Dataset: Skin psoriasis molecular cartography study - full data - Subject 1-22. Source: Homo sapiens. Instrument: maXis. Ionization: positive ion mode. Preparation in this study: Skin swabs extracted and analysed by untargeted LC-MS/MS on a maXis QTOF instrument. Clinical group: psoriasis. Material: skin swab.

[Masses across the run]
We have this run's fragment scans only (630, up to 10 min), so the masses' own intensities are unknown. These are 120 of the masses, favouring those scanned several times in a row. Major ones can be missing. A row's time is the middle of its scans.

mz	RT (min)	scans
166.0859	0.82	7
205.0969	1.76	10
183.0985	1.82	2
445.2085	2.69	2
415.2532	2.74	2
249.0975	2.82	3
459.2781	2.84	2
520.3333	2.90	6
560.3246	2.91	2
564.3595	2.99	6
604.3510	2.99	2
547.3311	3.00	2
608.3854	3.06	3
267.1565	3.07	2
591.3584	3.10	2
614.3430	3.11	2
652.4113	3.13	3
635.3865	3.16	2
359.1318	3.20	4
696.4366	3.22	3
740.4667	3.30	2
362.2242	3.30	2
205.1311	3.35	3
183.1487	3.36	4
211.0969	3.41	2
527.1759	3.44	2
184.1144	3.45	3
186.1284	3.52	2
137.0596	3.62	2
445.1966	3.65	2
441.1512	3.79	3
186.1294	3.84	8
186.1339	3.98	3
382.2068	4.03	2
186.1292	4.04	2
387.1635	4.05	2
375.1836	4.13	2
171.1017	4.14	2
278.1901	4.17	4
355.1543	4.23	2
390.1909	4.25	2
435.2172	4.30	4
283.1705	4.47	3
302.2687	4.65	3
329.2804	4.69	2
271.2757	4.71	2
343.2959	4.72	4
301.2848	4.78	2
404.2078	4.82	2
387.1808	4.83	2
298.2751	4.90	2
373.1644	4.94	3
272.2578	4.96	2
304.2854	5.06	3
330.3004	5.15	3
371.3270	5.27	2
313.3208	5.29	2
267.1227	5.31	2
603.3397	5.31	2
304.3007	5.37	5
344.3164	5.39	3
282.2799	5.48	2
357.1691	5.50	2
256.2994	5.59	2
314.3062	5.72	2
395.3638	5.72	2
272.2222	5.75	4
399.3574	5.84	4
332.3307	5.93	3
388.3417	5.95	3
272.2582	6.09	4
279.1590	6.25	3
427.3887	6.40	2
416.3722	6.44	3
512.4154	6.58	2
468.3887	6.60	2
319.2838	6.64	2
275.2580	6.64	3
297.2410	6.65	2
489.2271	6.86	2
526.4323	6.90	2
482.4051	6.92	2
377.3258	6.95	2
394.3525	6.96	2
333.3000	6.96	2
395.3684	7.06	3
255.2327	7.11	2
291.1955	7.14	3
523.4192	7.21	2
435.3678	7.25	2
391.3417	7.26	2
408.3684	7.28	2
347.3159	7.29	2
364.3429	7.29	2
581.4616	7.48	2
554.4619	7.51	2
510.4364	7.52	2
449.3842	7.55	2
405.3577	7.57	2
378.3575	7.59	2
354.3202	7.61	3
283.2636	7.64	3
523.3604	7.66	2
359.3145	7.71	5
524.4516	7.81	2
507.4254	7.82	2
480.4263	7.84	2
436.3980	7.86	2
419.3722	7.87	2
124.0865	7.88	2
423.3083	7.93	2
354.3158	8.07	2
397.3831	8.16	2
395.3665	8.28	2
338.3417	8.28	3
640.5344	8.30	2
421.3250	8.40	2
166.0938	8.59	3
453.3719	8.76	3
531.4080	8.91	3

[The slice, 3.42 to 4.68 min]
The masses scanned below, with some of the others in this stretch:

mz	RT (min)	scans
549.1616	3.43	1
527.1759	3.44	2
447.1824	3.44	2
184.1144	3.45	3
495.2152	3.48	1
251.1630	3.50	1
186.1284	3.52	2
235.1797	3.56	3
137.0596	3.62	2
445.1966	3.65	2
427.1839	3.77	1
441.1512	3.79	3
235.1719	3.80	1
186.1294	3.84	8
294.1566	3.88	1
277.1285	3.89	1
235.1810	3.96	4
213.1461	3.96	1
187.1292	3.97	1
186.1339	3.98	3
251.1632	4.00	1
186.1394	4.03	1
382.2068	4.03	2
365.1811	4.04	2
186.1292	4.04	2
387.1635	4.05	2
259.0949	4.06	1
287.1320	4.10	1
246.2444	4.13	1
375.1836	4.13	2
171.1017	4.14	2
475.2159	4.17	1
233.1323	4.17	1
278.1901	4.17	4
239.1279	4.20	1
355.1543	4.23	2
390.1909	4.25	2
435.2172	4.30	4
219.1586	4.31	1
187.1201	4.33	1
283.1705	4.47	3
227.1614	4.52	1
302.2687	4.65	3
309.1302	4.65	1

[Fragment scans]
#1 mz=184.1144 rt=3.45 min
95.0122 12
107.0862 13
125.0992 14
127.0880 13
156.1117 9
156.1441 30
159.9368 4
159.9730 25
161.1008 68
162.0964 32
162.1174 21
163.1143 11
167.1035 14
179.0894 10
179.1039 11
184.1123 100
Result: Low-mass fragments fit 107.0862 C8H11+.

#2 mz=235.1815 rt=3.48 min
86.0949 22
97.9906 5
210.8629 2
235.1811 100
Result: Best ion formula, uncertain: C14H23N2O+. A better scan would help confirm this.

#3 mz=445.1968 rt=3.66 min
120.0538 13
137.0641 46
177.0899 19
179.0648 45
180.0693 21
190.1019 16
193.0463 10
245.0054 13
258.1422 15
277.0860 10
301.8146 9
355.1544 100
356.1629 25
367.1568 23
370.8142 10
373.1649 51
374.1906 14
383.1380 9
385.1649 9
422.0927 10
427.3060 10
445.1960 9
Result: Best ion formula, uncertain: C23H29N2O7+. A better scan would help confirm this. Estimated probability 0.68.
Peak formulas, by exact mass:
  m/z 177.0899 C11H13O2+
  m/z 179.0648 C5H11N2O5+
  m/z 193.0463 C5H9N2O6+
  m/z 355.1544 C21H23O5+ loss of C2H6N2O2
  m/z 356.1629 C21H24O5+•
  m/z 373.1649 C21H25O6+ loss of C2H4N2O
  m/z 385.1649 C22H25O6+ loss of CH4N2O
  m/z 445.1960 C23H29N2O7+ precursor

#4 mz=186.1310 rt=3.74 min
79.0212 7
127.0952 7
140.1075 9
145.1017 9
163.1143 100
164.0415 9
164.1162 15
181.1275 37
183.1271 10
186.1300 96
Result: No annotation.

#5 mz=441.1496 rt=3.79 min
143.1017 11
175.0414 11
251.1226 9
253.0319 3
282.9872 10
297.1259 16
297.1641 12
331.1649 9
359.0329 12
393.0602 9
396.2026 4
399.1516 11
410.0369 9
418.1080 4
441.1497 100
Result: Best ion formula, uncertain: C22H26NaO8+. A better scan would help confirm this.

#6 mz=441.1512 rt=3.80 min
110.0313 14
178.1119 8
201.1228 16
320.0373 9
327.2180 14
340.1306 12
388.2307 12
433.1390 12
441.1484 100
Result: Best ion formula, uncertain: C22H26NaO8+. A better scan would help confirm this.

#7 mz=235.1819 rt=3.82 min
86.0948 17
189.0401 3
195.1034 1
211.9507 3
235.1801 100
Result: Best ion formula, uncertain: C14H23N2O+. A better scan would help confirm this.

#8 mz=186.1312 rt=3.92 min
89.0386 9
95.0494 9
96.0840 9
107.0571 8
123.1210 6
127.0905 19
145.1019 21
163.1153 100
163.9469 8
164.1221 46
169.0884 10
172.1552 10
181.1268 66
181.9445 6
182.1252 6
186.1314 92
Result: Unassigned.

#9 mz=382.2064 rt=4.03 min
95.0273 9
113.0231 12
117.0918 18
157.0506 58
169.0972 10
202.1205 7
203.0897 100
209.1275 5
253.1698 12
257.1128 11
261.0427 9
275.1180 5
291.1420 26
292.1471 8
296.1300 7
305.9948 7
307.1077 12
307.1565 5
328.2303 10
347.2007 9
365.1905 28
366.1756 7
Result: C16H32NO9+; most likely C16H28O9 as [M+NH4]+. No structure assigned. A better scan would help confirm this. Estimated probability 0.89.
Peak formulas, by exact mass:
  m/z 113.0231 C5H5O3+
  m/z 117.0918 C6H13O2+
  m/z 157.0506 C7H9O4+
  m/z 203.0897 C9H15O5+ loss of C7H17NO4
  m/z 291.1420 C13H23O7+ loss of C3H9NO2
  m/z 366.1756 C15H28NO9+ loss of CH4

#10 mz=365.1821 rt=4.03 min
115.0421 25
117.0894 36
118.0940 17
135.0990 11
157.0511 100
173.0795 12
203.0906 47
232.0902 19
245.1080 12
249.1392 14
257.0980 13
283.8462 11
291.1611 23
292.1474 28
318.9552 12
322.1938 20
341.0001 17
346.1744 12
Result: Comes out with scan 9, and the two masses fit one molecule, C16H28O9, as [M+NH4]+ there and [M+H]+ here. The ion is then C16H29O9+.

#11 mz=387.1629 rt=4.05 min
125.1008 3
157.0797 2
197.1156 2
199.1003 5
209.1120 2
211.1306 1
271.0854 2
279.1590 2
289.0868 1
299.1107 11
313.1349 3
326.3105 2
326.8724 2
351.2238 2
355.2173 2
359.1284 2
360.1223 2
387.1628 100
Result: Comes out with scan 9, and the two masses fit one molecule, C16H28O9, as [M+NH4]+ there and [M+Na]+ here. The ion is then C16H28NaO9+.

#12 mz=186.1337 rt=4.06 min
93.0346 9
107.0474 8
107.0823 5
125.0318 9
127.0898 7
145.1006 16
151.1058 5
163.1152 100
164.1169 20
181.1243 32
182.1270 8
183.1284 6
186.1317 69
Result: No annotation.

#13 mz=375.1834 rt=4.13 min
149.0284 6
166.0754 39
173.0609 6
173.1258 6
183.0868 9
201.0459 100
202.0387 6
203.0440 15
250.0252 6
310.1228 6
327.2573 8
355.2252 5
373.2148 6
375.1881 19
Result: Likely Hydroxyzine, OCCOCCN1CCN(C(c2ccccc2)c2ccc(Cl)cc2)CC1 (C21H27ClN2O2, [M+H]+). A better scan would help confirm this. Estimated probability 0.79.
Structure candidates for C21H27ClN2O2 [M+H]+, most likely first:
  79% Hydroxyzine, OCCOCCN1CCN(C(c2ccccc2)c2ccc(Cl)cc2)CC1
  21% something else

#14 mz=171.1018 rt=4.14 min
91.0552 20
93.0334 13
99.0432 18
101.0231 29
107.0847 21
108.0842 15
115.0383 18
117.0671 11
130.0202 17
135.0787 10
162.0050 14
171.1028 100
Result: Best ion formula, uncertain: C9H15O3+. Estimated probability 0.79.
Peak formulas, by exact mass:
  m/z 91.0552 C7H7+
  m/z 93.0334 C6H5O+
  m/z 99.0432 C5H7O2+ loss of C4H8O
  m/z 101.0231 C4H5O3+ loss of C5H10
  m/z 107.0847 C8H11+ loss of CH2O2 + H2O
  m/z 115.0383 C5H7O3+ loss of C4H8
  m/z 171.1028 C9H15O3+ precursor
Structure candidates for C9H14O3 [M+H]+, most likely first:
  9% isoboonein, CC1C(O)CC2CC(=O)OCC21
  4% Boonein, CC1C(O)CC2CCOC(=O)C21
  87% something else

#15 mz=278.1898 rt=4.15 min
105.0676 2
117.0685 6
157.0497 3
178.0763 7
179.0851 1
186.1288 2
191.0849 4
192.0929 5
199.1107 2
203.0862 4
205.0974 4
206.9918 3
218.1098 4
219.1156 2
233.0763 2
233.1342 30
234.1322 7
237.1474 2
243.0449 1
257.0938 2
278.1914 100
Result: The ion is C20H24N+. A better scan would help confirm this.

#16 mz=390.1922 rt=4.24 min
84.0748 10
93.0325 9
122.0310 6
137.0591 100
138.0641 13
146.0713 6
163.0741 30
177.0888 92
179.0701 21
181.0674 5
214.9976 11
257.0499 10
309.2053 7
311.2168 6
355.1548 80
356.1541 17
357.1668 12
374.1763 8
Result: [M+NH4]+ of C21H24O6; a weak lead is Tetrahydrocurcumin, COc1cc(CCC(=O)CC(=O)CCc2ccc(O)c(OC)c2)ccc1O or something close to it. A better scan would help confirm this. Estimated probability 0.52.
Peak formulas, by exact mass:
  m/z 93.0325 C6H5O+
  m/z 137.0591 C8H9O2+
  m/z 163.0741 C10H11O2+
  m/z 179.0701 C10H11O3+
  m/z 355.1548 C21H23O5+ loss of H2O + NH3
Structure candidates for C21H24O6 [M+NH4]+, most likely first:
  31% Tetrahydrocurcumin, COc1cc(CCC(=O)CC(=O)CCc2ccc(O)c(OC)c2)ccc1O
  16% COc1ccc(CCC(=O)CC(=O)CCc2ccc(O)c(OC)c2)cc1O
  6% COc1cc(CCC(=O)CC(=O)CCc2ccc(O)c(CO)c2)ccc1O
  4% COc1cc(CCC(=O)CC(=O)CCc2ccc(CO)c(O)c2)ccc1O
  43% something else

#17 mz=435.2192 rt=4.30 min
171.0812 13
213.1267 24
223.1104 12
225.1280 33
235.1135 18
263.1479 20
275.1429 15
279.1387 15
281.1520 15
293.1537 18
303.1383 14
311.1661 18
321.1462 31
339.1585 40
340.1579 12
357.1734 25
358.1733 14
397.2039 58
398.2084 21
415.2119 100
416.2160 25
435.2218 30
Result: Tentatively Triamcinolone acetonide, CC1(C)OC2CC3C4CCC5=CC(=O)C=CC5(C)C4(F)C(O)CC3(C)C2(C(=O)CO)O1 (C24H31FO6, [M+H]+). Estimated probability 0.70. Class: Steroids and steroid derivatives.
Peak formulas, by exact mass:
  m/z 223.1104 C16H15O+
  m/z 235.1135 C14H16FO2+
  m/z 263.1479 C12H23O6+ loss of C12H9F
  m/z 275.1429 C17H20FO2+ loss of C7H12O4
  m/z 279.1387 C16H20FO3+ loss of C8H12O3
  m/z 281.1520 C19H21O2+ loss of C5H11FO4
  m/z 293.1537 C17H22FO3+ loss of C7H10O3
  m/z 321.1462 C21H21O3+
  m/z 397.2039 C21H30FO6+ loss of C3H2
  m/z 415.2119 C24H31O6+ loss of HF
  m/z 435.2218 C24H32FO6+ precursor
Structure candidates for C24H31FO6 [M+H]+, most likely first:
  70% Triamcinolone acetonide, CC1(C)OC2CC3C4CCC5=CC(=O)C=CC5(C)C4(F)C(O)CC3(C)C2(C(=O)CO)O1
  30% something else

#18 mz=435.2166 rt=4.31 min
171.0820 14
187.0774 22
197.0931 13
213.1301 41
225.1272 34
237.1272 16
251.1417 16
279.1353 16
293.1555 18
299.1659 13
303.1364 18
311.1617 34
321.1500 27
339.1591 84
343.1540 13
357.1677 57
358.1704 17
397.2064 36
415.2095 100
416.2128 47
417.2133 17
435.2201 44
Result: Tentatively Triamcinolone acetonide, CC1(C)OC2CC3C4CCC5=CC(=O)C=CC5(C)C4(F)C(O)CC3(C)C2(C(=O)CO)O1 (C24H31FO6, [M+H]+). Estimated probability 0.69.
Peak formulas, by exact mass:
  m/z 171.0820 C9H12FO2+
  m/z 187.0774 C9H12FO3+
  m/z 251.1417 C18H19O+ loss of C6H13FO5
  m/z 293.1555 C17H22FO3+ loss of C7H10O3
  m/z 311.1617 C20H23O3+ loss of C4H9FO3
  m/z 415.2095 C24H31O6+ loss of HF
  m/z 435.2201 C24H32FO6+ precursor
Structure candidates for C24H31FO6 [M+H]+, most likely first:
  69% Triamcinolone acetonide, CC1(C)OC2CC3C4CCC5=CC(=O)C=CC5(C)C4(F)C(O)CC3(C)C2(C(=O)CO)O1
  31% something else

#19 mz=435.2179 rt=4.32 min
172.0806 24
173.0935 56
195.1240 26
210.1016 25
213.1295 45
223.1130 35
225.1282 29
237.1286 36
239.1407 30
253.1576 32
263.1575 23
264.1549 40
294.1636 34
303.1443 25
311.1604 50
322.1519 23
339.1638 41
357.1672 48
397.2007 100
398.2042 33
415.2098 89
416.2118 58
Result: [M+H]+ of C24H31FO6; a weak lead is Triamcinolone acetonide, CC1(C)OC2CC3C4CCC5=CC(=O)C=CC5(C)C4(F)C(O)CC3(C)C2(C(=O)CO)O1 or something close to it.

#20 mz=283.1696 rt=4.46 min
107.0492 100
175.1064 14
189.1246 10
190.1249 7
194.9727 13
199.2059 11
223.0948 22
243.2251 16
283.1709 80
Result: Best ion formula, uncertain: C19H23O2+. Estimated probability 0.72.
Peak formulas, by exact mass:
  m/z 107.0492 C7H7O+ loss of C12H16O
  m/z 283.1709 C19H23O2+ precursor

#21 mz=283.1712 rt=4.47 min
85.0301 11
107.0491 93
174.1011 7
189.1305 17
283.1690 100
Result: The ion is C19H23O2+. A better scan would help confirm this. Estimated probability 0.93.
Peak formulas, by exact mass:
  m/z 107.0491 C7H7O+ loss of C12H16O
  m/z 283.1690 C19H23O2+ precursor
Structure candidates for C19H22O2 [M+H]+, most likely first:
  14% 1-(4-hydroxyphenyl)-7-phenylheptan-3-one, O=C(CCCCc1ccccc1)CCc1ccc(O)cc1
  86% something else

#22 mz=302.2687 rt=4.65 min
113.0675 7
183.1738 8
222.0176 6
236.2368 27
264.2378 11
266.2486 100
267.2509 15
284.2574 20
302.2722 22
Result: Tentatively the lipid SPB 17:1;O3 (C17H35NO3, [M+H]+). Estimated probability 0.65.
Peak formulas, by exact mass:
  m/z 183.1738 C12H23O+ loss of C5H13NO2
  m/z 236.2368 C16H30N+
  m/z 266.2486 C17H32NO+ loss of 2 H2O
  m/z 284.2574 C17H34NO2+ loss of H2O
  m/z 302.2722 C17H36NO3+ precursor

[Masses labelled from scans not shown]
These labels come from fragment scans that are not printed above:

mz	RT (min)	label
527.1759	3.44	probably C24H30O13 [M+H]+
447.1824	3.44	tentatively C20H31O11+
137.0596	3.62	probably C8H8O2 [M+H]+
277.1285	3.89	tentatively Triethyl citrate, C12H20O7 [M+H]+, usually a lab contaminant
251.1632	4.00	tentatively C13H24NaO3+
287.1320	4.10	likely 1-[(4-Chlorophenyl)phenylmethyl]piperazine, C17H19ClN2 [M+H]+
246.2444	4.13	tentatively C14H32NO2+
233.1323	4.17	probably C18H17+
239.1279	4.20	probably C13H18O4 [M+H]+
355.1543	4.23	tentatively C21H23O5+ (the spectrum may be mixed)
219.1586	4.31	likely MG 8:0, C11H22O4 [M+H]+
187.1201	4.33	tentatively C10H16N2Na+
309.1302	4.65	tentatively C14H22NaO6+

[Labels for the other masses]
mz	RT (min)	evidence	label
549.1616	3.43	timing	probably [M+Na]+ of the molecule that gives 527.1759 (C24H30O13)
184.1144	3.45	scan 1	unknown
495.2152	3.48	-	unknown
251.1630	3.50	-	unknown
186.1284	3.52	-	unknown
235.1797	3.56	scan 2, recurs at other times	tentatively C14H23N2O+ (perhaps background, or a peak's tail)
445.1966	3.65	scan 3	tentatively C23H29N2O7+
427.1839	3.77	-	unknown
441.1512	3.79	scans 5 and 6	tentatively C22H26NaO8+
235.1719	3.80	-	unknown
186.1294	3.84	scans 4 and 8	unknown
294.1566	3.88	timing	probably [M+NH4]+ of the molecule that gives 277.1285 (tentatively Triethyl citrate), usually a lab contaminant
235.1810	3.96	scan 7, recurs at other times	tentatively C14H23N2O+ (perhaps background, or a peak's tail)
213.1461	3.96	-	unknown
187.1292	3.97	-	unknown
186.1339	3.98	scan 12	unknown
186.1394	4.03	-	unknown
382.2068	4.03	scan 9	probably C16H28O9 [M+NH4]+
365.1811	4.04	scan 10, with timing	probably [M+H]+ of the molecule that gives 382.2068 (C16H28O9)
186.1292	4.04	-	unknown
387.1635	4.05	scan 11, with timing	probably [M+Na]+ of the molecule that gives 382.2068 (C16H28O9)
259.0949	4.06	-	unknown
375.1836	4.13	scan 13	likely Hydroxyzine, C21H27ClN2O2 [M+H]+
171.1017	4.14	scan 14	tentatively C9H15O3+
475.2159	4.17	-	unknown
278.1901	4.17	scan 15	probably C20H24N+
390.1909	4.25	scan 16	tentatively Tetrahydrocurcumin or an isomer, C21H24O6 [M+NH4]+
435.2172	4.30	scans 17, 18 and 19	tentatively Triamcinolone acetonide, C24H31FO6 [M+H]+
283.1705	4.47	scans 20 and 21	tentatively C19H23O2+
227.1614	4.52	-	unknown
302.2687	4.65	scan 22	tentatively SPB 17:1;O3, C17H35NO3 [M+H]+

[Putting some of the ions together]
- At 3.44 min, 2 masses probably come from one molecule, C24H30O13: 527.1759 [M+H]+ and 549.1616 [M+Na]+.
- At 3.89 min, 2 masses probably come from one molecule, tentatively Triethyl citrate (C12H20O7), usually a lab contaminant: 277.1285 [M+H]+ and 294.1566 [M+NH4]+.
- At 4.03 min, 3 masses probably come from one molecule, C16H28O9: 382.2068 [M+NH4]+, 365.1811 [M+H]+ and 387.1635 [M+Na]+.